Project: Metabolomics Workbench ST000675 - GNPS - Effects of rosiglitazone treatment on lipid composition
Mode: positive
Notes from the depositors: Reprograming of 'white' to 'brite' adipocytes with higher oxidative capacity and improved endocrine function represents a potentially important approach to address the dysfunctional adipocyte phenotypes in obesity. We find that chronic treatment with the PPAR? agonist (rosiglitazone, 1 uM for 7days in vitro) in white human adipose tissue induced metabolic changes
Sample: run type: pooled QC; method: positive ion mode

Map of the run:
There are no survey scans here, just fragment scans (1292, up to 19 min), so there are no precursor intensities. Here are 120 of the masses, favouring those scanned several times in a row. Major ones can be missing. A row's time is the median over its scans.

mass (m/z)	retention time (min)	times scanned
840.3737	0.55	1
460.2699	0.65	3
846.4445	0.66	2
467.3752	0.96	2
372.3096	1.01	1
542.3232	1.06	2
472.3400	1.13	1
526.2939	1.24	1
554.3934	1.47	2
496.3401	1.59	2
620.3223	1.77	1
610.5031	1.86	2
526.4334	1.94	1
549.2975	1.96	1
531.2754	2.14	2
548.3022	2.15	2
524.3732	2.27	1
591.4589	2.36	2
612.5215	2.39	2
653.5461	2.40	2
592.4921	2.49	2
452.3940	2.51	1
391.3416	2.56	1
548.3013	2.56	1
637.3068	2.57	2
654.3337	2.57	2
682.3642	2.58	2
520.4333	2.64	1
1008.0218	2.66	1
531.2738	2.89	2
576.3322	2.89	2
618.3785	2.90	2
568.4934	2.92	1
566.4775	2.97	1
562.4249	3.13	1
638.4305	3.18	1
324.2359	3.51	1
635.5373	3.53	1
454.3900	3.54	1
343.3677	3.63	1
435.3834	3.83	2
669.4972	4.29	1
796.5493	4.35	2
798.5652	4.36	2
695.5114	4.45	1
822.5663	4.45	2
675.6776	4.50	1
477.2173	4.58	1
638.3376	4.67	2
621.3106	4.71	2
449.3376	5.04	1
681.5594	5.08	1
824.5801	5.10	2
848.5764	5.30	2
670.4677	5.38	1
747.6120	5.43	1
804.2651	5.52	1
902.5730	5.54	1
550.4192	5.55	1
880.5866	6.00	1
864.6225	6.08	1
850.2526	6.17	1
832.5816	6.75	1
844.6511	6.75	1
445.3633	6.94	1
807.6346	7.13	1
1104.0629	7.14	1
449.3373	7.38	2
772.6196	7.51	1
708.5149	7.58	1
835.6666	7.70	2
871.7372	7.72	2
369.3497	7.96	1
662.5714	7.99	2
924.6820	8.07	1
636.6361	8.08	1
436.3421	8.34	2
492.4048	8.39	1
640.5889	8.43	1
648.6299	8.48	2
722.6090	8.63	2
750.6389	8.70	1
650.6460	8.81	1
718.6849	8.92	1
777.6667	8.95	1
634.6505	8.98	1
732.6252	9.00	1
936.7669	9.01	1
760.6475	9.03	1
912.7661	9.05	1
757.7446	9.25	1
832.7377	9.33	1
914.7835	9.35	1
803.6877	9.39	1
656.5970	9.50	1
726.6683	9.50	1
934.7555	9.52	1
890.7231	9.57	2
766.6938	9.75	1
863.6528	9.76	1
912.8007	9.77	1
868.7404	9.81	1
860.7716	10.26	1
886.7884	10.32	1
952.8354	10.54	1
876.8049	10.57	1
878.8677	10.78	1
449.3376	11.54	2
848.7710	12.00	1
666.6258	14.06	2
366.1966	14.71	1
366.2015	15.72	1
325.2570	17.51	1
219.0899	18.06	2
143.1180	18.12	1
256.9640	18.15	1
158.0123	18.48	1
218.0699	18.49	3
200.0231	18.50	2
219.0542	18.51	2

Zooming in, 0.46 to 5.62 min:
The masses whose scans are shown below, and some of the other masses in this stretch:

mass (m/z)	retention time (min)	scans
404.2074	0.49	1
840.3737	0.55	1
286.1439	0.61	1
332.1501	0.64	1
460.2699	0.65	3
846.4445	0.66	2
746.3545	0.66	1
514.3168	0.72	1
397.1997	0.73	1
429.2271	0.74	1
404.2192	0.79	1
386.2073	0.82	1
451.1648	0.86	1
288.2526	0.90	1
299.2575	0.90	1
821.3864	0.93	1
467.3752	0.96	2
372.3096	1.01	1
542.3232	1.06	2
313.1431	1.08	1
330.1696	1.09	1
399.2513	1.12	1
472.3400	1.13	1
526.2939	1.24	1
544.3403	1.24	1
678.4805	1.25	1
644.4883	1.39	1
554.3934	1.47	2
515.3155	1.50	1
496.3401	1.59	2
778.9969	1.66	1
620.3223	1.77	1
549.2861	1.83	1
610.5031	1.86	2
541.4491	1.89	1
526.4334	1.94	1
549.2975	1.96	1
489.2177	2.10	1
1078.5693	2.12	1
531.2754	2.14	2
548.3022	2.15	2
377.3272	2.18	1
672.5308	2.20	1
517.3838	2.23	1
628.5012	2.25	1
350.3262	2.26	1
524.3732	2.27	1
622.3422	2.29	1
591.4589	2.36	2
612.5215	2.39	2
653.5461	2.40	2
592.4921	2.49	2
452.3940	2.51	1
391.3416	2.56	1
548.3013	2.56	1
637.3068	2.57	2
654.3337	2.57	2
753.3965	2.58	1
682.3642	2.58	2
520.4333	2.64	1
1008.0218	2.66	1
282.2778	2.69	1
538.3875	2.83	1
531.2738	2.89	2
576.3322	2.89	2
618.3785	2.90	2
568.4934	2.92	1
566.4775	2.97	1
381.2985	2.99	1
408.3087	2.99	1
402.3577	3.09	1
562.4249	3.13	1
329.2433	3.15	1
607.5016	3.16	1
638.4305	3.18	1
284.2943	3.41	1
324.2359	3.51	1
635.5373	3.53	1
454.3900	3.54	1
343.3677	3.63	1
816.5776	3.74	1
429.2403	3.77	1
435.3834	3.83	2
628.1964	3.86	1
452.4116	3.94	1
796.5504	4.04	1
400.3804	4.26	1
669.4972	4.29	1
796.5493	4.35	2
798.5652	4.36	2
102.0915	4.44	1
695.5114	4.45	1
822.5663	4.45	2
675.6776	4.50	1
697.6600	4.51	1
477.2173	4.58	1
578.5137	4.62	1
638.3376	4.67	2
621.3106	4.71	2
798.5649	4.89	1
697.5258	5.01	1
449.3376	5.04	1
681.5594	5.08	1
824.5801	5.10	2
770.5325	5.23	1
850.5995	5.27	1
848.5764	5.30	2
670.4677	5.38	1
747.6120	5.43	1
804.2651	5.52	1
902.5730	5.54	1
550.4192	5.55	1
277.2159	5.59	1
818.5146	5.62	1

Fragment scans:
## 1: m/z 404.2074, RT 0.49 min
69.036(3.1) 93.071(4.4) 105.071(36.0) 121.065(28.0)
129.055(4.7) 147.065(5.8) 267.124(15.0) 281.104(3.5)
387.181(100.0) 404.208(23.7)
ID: C22H30NO6+; most likely C22H26O6 as [M+NH4]+. No structure assigned.
Peaks: 404.208 = C22H30NO6+ precursor | 387.181 = C22H27O6+ (loss of NH3) | 267.124 = C14H19O5+ (loss of C8H11NO) | 147.065 = C6H11O4+ | 129.055 = C6H9O3+ | 121.065 = C8H9O+ | 93.071 = C7H9+
Chance of each structure for C22H26O6 [M+NH4]+: Cc1ccc(C2OC3COC(c4ccc(C)cc4)OC3C(C(O)CO)O2)cc1: 0.47 | Cc1cccc(C2OC3COC(c4cccc(C)c4)OC3C(C(O)CO)O2)c1: 0.06 | Cc1ccccc1C1OC2COC(c3ccccc3C)OC2C(C(O)CO)O1: 0.05 | Cc1ccc(C2OCC(C3OC(c4ccc(C)cc4)OC3C(O)CO)O2)cc1: 0.04 | something else: 0.38

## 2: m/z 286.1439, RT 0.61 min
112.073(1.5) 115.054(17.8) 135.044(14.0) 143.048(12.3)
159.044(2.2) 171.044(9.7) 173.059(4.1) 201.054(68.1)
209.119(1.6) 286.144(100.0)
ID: Neutral formula C17H19NO3 ([M+H]+); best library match Piperine, SMILES O=C(C=CC=Cc1ccc2c(c1)OCO2)N1CCCCC1.
Peaks: 286.144 = C17H20NO3+ precursor | 201.054 = C12H9O3+ (*C(=O)C=CC=Cc1ccc2c(c1)OCO2) | 173.059 = C11H9O2+ (*C=CC=Cc1ccc2c(c1)OCO2) | 171.044 = C11H7O2+ (loss of C6H13NO) | 159.044 = C10H7O2+ (loss of C7H13NO) | 135.044 = C8H7O2+ (loss of C9H13NO) | 115.054 = C9H7+ (loss of C8H13NO3)

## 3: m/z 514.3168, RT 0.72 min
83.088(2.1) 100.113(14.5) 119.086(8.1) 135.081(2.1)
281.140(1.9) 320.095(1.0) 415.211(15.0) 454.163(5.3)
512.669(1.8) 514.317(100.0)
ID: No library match. Tentative formulas, best first: C30H44NO6+, score 0.39. Small ions: 135.081 C9H11O+, 119.086 C9H11+, 100.113 C6H14N+.

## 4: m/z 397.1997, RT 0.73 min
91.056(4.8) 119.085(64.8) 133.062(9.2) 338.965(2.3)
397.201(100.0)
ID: Best ion formula, uncertain: C24H29O5+. A better scan would help confirm this.

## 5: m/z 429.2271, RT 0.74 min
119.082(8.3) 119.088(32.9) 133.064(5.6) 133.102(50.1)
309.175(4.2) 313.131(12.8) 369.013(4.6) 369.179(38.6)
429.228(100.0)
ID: Best ion formula, uncertain: C25H33O6+.

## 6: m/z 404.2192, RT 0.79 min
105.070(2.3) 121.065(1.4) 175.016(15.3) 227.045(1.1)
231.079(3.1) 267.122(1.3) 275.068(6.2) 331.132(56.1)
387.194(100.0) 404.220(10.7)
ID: Reads as metal adduct ion.

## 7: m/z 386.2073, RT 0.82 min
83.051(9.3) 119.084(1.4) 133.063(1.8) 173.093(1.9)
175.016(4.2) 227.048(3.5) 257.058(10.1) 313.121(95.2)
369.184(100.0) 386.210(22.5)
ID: Best ion formula, uncertain: C19H33NO5P+.
Peaks: 386.210 = C19H33NO5P+ precursor | 369.184 = C19H30O5P+ (loss of NH3) | 313.121 = C15H22O5P+ (loss of C4H11N) | 257.058 = C11H14O5P+ (loss of C8H19N) | 175.016 = C6H8O4P+

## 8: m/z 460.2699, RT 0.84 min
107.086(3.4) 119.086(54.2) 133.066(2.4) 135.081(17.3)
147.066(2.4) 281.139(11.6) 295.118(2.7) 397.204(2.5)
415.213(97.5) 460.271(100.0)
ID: Best ion formula, uncertain: C26H38NO6+.
Peaks: 460.271 = C26H38NO6+ precursor | 415.213 = C24H31O6+ (loss of C2H7N) | 281.139 = C15H21O5+ (loss of C11H17NO) | 135.081 = C9H11O+ | 119.086 = C9H11+

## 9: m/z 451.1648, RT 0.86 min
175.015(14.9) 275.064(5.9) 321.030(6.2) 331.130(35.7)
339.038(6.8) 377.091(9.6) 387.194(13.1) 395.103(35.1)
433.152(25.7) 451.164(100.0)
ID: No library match. Tentative formulas, best first: C21H28N2O7P+, score 0.36. Precursor loses C4H8 to 395.103.

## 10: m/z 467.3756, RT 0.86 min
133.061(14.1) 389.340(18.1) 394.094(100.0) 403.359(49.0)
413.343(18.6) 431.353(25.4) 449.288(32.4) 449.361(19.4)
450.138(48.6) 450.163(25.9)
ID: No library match. No formula scored well. Precursor loses 2 H2O to 431.353, 3 H2O to 413.343, CH2O2 + H2O to 403.359.

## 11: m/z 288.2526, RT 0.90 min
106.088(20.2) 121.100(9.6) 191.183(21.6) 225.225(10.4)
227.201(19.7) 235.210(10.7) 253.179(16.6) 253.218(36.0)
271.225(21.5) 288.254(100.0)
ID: Best ion formula, uncertain: C16H34NO3+. A better scan would help confirm this.

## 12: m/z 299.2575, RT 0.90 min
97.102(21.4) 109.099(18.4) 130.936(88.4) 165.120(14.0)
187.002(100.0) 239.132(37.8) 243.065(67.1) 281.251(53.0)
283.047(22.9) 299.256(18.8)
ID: C18H35O3+; most likely C18H34O3 as [M+H]+. No structure assigned. Much of the strong signal is not assigned to this ion.

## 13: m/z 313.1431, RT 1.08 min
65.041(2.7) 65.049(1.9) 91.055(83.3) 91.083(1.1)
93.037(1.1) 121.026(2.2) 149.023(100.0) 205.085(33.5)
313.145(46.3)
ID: [M+H]+ of C19H20O4; probably Benzyl butyl phthalate, CCCCOC(=O)c1ccccc1C(=O)OCc1ccccc1 or a near isomer. Likely class: Benzene and substituted derivatives.
Peaks: 313.145 = C19H21O4+ precursor | 149.023 = C8H5O3+ (loss of C11H16O) | 91.055 = C7H7+
Chance of each structure for C19H20O4 [M+H]+: Benzyl butyl phthalate, CCCCOC(=O)c1ccccc1C(=O)OCc1ccccc1: 0.45 | something else: 0.55

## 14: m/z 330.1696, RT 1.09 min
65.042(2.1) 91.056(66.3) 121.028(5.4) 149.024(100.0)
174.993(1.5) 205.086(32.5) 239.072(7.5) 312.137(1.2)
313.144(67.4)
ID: Elutes with scan 13, and the two masses fit one molecule, C19H20O4, as [M+H]+ there and [M+NH4]+ here. [M+NH4]+ of C19H20O4: Benzyl butyl phthalate, CCCCOC(=O)c1ccccc1C(=O)OCc1ccccc1, or an isomer much like it. Likely class: Benzene and substituted derivatives.
Peaks: 313.144 = C19H21O4+ (loss of NH3) | 205.086 = C12H13O3+ (loss of C7H11NO) | 149.024 = C8H5O3+ (loss of C11H19NO) | 121.028 = C7H5O2+ | 91.056 = C7H7+

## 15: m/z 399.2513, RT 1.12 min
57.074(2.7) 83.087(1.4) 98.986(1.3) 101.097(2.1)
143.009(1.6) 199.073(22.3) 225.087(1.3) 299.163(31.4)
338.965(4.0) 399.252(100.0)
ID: Tri(butoxyethyl)phosphate, C18H39O7P, [M+H]+, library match (level 2). SMILES CCCCOCCOP(=O)(OCCOCCCC)OCCOCCCC.
Peaks: 399.252 = C18H40O7P+ precursor | 299.163 = C12H28O6P+ (*OP(=O)(OCCOCCCC)OCCOCCCC) | 199.073 = C6H16O5P+ | 101.097 = C6H13O+ (*CCOCCCC) | 83.087 = C6H11+

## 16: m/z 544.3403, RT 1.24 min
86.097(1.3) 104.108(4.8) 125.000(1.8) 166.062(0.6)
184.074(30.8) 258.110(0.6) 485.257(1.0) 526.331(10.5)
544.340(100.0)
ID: Lipid: LPC 20:4 (C28H50NO7P, [M+H]+).
Peaks: 544.340 = C28H51NO7P+ precursor | 526.331 = C28H49NO6P+ (loss of H2O) | 184.074 = C5H15NO4P+ | 125.000 = C2H6O4P+ | 104.108 = C5H14NO+ | 86.097 = C5H12N+

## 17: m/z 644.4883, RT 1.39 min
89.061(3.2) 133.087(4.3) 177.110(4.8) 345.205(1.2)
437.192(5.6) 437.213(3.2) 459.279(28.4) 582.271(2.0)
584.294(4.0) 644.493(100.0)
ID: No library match. No formula scored well. Small ions: 133.087 C6H13O3+, 89.061 C4H9O2+.

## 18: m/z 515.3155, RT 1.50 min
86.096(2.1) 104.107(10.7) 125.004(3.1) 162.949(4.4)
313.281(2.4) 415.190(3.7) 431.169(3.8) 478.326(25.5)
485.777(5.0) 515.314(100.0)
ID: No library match. No formula scored well. Small ions: 104.107 C5H14NO+, 86.096 C5H12N+.

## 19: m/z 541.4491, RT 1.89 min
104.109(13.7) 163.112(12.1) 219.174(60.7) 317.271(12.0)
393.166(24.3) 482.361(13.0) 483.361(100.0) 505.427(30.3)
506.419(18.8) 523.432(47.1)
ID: Best ion formula, uncertain: C32H61O6+. This ion alone may not settle the call.

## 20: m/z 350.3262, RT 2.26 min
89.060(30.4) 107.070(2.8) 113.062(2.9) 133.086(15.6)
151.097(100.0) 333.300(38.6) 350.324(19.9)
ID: Tentatively 2-[2-(2-tridecoxyethoxy)ethoxy]ethanol, CCCCCCCCCCCCCOCCOCCOCCO or a related isomer (C19H40O4, [M+NH4]+). Likely class: Organooxygen compounds.
Peaks: 350.324 = C19H44NO4+ precursor | 333.300 = C19H41O4+ (loss of NH3) | 151.097 = C6H15O4+ (loss of C13H29N)

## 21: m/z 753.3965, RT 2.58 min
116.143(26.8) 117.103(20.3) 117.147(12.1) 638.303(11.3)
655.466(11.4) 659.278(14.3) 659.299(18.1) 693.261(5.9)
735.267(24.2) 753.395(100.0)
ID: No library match. No formula scored well. Small ions: 117.103 C5H13N2O+, 116.143 C7H18N+.

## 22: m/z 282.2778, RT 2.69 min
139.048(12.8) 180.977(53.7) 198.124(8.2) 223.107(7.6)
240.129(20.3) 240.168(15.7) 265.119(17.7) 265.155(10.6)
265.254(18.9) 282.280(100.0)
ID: Best ion formula, uncertain: C18H36NO+. A better scan would help confirm this.

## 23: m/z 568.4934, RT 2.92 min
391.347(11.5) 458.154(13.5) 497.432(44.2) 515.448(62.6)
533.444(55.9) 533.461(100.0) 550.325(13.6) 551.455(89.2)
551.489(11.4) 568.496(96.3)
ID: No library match. Tentative formulas, best first: C34H66NO5+, score 0.59. Assuming C34H66NO5+: fragment formulas: 533.461 C34H61O4+, 515.448 C34H59O3+.

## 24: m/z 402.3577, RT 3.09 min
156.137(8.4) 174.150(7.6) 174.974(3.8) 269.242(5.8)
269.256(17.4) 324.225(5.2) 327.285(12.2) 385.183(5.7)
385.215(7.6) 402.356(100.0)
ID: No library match. No formula scored well. Small ions: 174.150 C9H20NO2+.

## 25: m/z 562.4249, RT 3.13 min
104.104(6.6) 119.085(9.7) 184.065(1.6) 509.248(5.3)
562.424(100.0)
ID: Best ion formula, uncertain: C30H61NO6P+.

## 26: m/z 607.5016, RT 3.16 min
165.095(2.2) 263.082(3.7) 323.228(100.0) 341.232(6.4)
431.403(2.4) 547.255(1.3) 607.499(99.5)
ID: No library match. Tentative formulas, best first: C33H72N2O3PS+, score 0.62. Top candidate: [M+H]+ of C33H71N2O3PS.

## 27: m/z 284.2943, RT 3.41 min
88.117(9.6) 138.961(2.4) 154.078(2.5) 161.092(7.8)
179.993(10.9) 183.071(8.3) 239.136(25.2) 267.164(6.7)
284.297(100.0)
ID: Composition C18H38NO+; not identified further. A better scan would help confirm this.

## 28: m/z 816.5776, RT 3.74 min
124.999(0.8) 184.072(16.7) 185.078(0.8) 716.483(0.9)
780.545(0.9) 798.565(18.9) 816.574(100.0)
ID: Best ion formula, uncertain: C44H83NO10P+. This spectrum alone may not be enough to confirm it.
Peaks: 816.574 = C44H83NO10P+ precursor | 798.565 = C44H81NO9P+ (loss of H2O)

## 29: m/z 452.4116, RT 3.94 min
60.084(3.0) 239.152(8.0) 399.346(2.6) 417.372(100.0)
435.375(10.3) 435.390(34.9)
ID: C28H54NO3+; most likely C28H50O3 as [M+NH4]+. No structure assigned.
Peaks: 417.372 = C28H49O2+ (loss of H2O + NH3)
Chance of each structure for C28H50O3 [M+NH4]+: 15-(5-nonylfuran-2-yl)pentadecanoic acid, CCCCCCCCCc1ccc(CCCCCCCCCCCCCCC(=O)O)o1: 0.40 | something else: 0.60

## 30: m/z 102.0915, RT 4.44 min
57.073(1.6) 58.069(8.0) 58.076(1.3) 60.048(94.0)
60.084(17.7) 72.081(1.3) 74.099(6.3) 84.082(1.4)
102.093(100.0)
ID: Best ion formula, uncertain: C5H12NO+.

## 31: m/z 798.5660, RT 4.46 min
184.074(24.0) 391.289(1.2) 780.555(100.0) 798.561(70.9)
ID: C44H81NO9P+; most likely C44H80NO9P as [M+H]+. No structure assigned.
Peaks: 798.561 = C44H81NO9P+ precursor | 780.555 = C44H79NO8P+ (loss of H2O) | 184.074 = C5H15NO4P+

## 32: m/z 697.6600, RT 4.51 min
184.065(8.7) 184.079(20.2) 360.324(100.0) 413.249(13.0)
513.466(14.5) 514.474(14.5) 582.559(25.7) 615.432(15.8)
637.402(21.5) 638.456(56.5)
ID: Best ion formula, uncertain: C44H86N2NaO2+. A better scan would help confirm this.
Peaks: 582.559 = C38H73NNaO+ (loss of C6H13NO) | 513.466 = C33H62NaO2+ (loss of C11H24N2) | 360.324 = C22H43NNaO+

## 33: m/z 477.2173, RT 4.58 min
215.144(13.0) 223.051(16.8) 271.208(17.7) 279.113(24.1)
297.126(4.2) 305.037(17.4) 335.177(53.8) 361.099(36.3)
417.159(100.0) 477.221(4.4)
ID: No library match. Tentative formulas, best first: C31H29N2O3+, score 0.16.

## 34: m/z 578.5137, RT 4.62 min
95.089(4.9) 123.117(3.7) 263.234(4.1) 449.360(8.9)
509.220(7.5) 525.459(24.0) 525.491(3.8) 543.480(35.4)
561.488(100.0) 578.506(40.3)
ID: C36H68NO4+; most likely C36H64O4 as [M+NH4]+. No structure assigned. Likely class: Fatty Acyls.
Peaks: 561.488 = C36H65O4+ (loss of NH3) | 543.480 = C36H63O3+ (loss of H2O + NH3)

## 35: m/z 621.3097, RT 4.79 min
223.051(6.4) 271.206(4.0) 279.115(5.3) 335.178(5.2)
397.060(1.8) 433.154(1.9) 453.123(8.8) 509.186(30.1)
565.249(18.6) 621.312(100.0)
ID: C33H51O7P2+; most likely C33H50O7P2 as [M+H]+. No structure assigned. Likely class: Benzene and substituted derivatives.
Peaks: 621.312 = C33H51O7P2+ precursor | 565.249 = C29H43O7P2+ (loss of C4H8) | 509.186 = C25H35O7P2+ (loss of C8H16) | 453.123 = C21H27O7P2+ (loss of C12H24) | 433.154 = C19H31O7P2+ (loss of C14H20) | 397.060 = C17H19O7P2+ | 279.115 = C15H20O3P+ | 271.206 = C19H27O+ | 223.051 = C4H17O6P2+

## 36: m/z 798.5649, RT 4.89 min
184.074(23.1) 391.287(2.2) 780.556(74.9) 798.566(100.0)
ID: C44H81NO9P+; most likely C44H80NO9P as [M+H]+. No structure assigned. Likely class: Glycerophospholipids.
Peaks: 798.566 = C44H81NO9P+ precursor | 780.556 = C44H79NO8P+ (loss of H2O) | 184.074 = C5H15NO4P+

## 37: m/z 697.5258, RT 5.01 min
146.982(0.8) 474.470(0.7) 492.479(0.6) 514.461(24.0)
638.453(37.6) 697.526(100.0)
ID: [M+Na]+ of SM 32:1;O2, C37H75N2O6P.
Peaks: 697.526 = C37H75N2NaO6P+ precursor | 638.453 = C34H66NNaO6P+ (loss of C3H9N)

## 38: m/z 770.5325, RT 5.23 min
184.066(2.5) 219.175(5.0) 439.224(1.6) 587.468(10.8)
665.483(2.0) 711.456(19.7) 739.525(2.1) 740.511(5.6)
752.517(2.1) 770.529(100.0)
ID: Best ion formula, uncertain: C40H78NNaO9P+.
Peaks: 770.529 = C40H78NNaO9P+ precursor | 711.456 = C37H69NaO9P+ (loss of C3H9N) | 439.224 = C21H37NaO6P+ | 219.175 = C15H23O+

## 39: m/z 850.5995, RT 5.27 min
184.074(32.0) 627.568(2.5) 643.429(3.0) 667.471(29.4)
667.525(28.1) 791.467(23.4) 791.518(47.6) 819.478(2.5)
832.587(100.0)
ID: Likely the lipid PC 40:6;O (C48H84NO9P, [M+H]+).
Peaks: 832.587 = C48H83NO8P+ (loss of H2O) | 667.525 = C43H72O3P+ (loss of C5H13NO6) | 667.471 = C38H68O7P+ (loss of C10H17NO2) | 184.074 = C5H15NO4P+

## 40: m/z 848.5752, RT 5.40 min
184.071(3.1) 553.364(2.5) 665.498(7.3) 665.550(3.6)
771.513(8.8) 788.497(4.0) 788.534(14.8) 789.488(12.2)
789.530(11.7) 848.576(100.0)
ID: Tentatively the lipid PC 38:4;O (C46H84NO9P, [M+Na]+). A better scan would help confirm this.
Peaks: 848.576 = C46H84NNaO9P+ precursor | 789.530 = C43H77NNaO8P+• | 788.534 = C44H78NaO8P+•

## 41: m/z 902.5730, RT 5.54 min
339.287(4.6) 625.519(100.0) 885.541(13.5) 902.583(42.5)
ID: C47H85NO13P+; most likely C47H81O13P as [M+NH4]+. No structure assigned. Likely class: Glycerophospholipids.

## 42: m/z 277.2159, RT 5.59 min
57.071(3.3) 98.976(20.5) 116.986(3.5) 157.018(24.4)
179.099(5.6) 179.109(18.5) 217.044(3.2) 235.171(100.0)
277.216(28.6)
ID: C18H29O2+; most likely C18H28O2 as [M+H]+. No structure assigned. A better scan would help confirm this.
Peaks: 277.216 = C18H29O2+ precursor | 235.171 = C15H23O2+ (loss of C3H6)

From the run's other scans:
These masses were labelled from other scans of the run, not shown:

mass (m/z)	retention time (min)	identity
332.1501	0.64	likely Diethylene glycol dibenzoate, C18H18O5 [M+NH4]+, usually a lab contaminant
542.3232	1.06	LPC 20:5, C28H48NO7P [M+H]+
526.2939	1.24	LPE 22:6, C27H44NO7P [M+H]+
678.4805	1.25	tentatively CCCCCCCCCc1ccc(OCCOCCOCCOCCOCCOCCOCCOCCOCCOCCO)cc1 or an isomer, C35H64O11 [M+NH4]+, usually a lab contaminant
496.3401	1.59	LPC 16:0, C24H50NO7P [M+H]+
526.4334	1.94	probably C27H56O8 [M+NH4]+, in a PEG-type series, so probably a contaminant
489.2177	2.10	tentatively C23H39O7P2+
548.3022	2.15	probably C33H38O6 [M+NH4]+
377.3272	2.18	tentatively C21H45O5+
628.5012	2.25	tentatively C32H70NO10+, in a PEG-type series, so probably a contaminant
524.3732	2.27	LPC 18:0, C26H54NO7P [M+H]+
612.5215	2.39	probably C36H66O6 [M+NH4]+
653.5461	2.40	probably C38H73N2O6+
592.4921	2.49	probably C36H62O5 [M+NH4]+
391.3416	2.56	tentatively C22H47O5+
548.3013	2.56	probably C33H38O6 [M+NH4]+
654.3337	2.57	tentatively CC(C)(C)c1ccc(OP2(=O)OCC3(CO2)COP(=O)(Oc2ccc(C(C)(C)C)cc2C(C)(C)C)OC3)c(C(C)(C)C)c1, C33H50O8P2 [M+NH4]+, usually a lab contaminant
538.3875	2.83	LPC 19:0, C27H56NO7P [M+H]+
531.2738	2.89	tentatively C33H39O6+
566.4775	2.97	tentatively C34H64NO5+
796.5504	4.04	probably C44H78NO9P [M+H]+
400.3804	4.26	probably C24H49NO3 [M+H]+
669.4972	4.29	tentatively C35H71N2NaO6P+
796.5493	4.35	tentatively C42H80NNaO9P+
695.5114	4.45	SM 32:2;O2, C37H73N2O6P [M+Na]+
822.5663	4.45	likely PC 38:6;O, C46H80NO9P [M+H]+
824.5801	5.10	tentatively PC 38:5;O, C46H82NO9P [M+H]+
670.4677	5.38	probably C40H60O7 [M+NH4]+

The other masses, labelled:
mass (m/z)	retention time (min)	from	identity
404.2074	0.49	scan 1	probably C22H26O6 [M+NH4]+
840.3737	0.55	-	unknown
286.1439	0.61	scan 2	putatively Piperine, C17H19NO3 [M+H]+
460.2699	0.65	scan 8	tentatively C26H38NO6+
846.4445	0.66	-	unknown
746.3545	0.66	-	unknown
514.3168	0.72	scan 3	unknown
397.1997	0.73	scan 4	tentatively C24H29O5+
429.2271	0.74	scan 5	tentatively C25H33O6+
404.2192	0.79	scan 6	probably a metal adduct ion
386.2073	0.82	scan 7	tentatively C19H33NO5P+
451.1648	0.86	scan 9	unknown
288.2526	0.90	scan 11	tentatively C16H34NO3+
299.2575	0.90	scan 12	probably C18H34O3 [M+H]+ (the spectrum may be mixed)
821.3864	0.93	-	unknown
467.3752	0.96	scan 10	unknown
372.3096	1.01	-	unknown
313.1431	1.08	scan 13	likely Benzyl butyl phthalate or an isomer, C19H20O4 [M+H]+, usually a lab contaminant
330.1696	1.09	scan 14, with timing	probably [M+NH4]+ of the molecule that gives 313.1431 (likely Benzyl butyl phthalate or an isomer), usually a lab contaminant
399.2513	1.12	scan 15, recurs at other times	putatively Tri(butoxyethyl)phosphate, C18H39O7P [M+H]+, usually a lab contaminant (perhaps background, or a peak's tail)
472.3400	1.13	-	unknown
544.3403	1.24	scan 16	LPC 20:4, C28H50NO7P [M+H]+
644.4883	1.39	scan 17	unknown
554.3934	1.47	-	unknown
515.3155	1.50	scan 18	unknown
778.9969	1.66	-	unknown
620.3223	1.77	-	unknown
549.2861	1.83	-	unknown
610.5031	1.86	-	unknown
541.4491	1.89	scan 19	tentatively C32H61O6+
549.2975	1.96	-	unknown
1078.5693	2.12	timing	probably [2M+NH4]+ of the molecule that gives 548.3022 (C33H38O6)
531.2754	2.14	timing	probably [M+H]+ of the molecule that gives 548.3022 (C33H38O6)
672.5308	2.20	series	probably an ethoxylated polymer, in a series 44.026 Da apart in neutral mass
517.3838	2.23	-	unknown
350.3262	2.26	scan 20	tentatively 2-[2-(2-tridecoxyethoxy)ethoxy]ethanol or an isomer, C19H40O4 [M+NH4]+, usually a lab contaminant
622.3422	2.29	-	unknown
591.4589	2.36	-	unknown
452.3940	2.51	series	probably an ethoxylated polymer, in a series 44.026 Da apart in neutral mass
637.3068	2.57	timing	probably [M+H]+ of the molecule that gives 654.3337 (C33H50O8P2), usually a lab contaminant
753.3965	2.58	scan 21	unknown
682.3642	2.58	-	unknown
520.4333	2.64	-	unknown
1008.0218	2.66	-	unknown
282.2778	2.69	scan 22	tentatively C18H36NO+
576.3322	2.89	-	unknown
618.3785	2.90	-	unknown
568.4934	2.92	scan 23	unknown
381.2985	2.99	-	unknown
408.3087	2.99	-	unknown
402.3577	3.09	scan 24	unknown
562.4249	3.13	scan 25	tentatively C30H61NO6P+
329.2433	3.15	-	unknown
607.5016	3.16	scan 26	unknown
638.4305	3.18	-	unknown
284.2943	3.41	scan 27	probably C18H38NO+
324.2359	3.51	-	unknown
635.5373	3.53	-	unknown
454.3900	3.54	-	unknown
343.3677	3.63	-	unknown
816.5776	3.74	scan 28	tentatively C44H83NO10P+
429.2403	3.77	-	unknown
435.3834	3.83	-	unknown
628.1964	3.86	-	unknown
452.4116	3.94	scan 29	probably C28H50O3 [M+NH4]+
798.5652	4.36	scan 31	probably C44H80NO9P [M+H]+
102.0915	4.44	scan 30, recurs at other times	tentatively C5H12NO+ (perhaps background, or a peak's tail)
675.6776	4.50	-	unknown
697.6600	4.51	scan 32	tentatively C44H86N2NaO2+
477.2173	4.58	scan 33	unknown
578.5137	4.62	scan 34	probably C36H64O4 [M+NH4]+
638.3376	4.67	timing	probably [M+NH4]+ of the molecule that gives 621.3106 (C33H50O7P2)
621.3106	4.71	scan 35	probably C33H50O7P2 [M+H]+
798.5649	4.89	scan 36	probably C44H80NO9P [M+H]+
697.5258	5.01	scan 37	SM 32:1;O2, C37H75N2O6P [M+Na]+
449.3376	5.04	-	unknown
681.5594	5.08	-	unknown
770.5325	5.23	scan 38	tentatively C40H78NNaO9P+
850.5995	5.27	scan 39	likely PC 40:6;O, C48H84NO9P [M+H]+
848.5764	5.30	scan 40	tentatively PC 38:4;O, C46H84NO9P [M+Na]+
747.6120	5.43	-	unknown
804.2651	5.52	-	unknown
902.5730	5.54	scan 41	probably C47H81O13P [M+NH4]+
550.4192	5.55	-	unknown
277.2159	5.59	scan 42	probably C18H28O2 [M+H]+
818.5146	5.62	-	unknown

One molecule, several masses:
- At 1.08 min, 2 masses probably come from one molecule, likely Benzyl butyl phthalate or an isomer (C19H20O4), usually a lab contaminant: 313.1431 [M+H]+ and 330.1696 [M+NH4]+.
- At 2.15 min, 3 masses probably come from one molecule, C33H38O6: 548.3022 [M+NH4]+, 531.2754 [M+H]+ and 1078.5693 [2M+NH4]+.
- At 2.57 min, 2 masses probably come from one molecule, tentatively CC(C)(C)c1ccc(OP2(=O)OCC3(CO2)COP(=O)(Oc2ccc(C(C)(C)C)cc2C(C)(C)C)OC3)c(C(C)(C)C)c1 (C33H50O8P2), usually a lab contaminant: 654.3337 [M+NH4]+ and 637.3068 [M+H]+.
- At 4.71 min, 2 masses probably come from one molecule, C33H50O7P2: 621.3106 [M+H]+ and 638.3376 [M+NH4]+.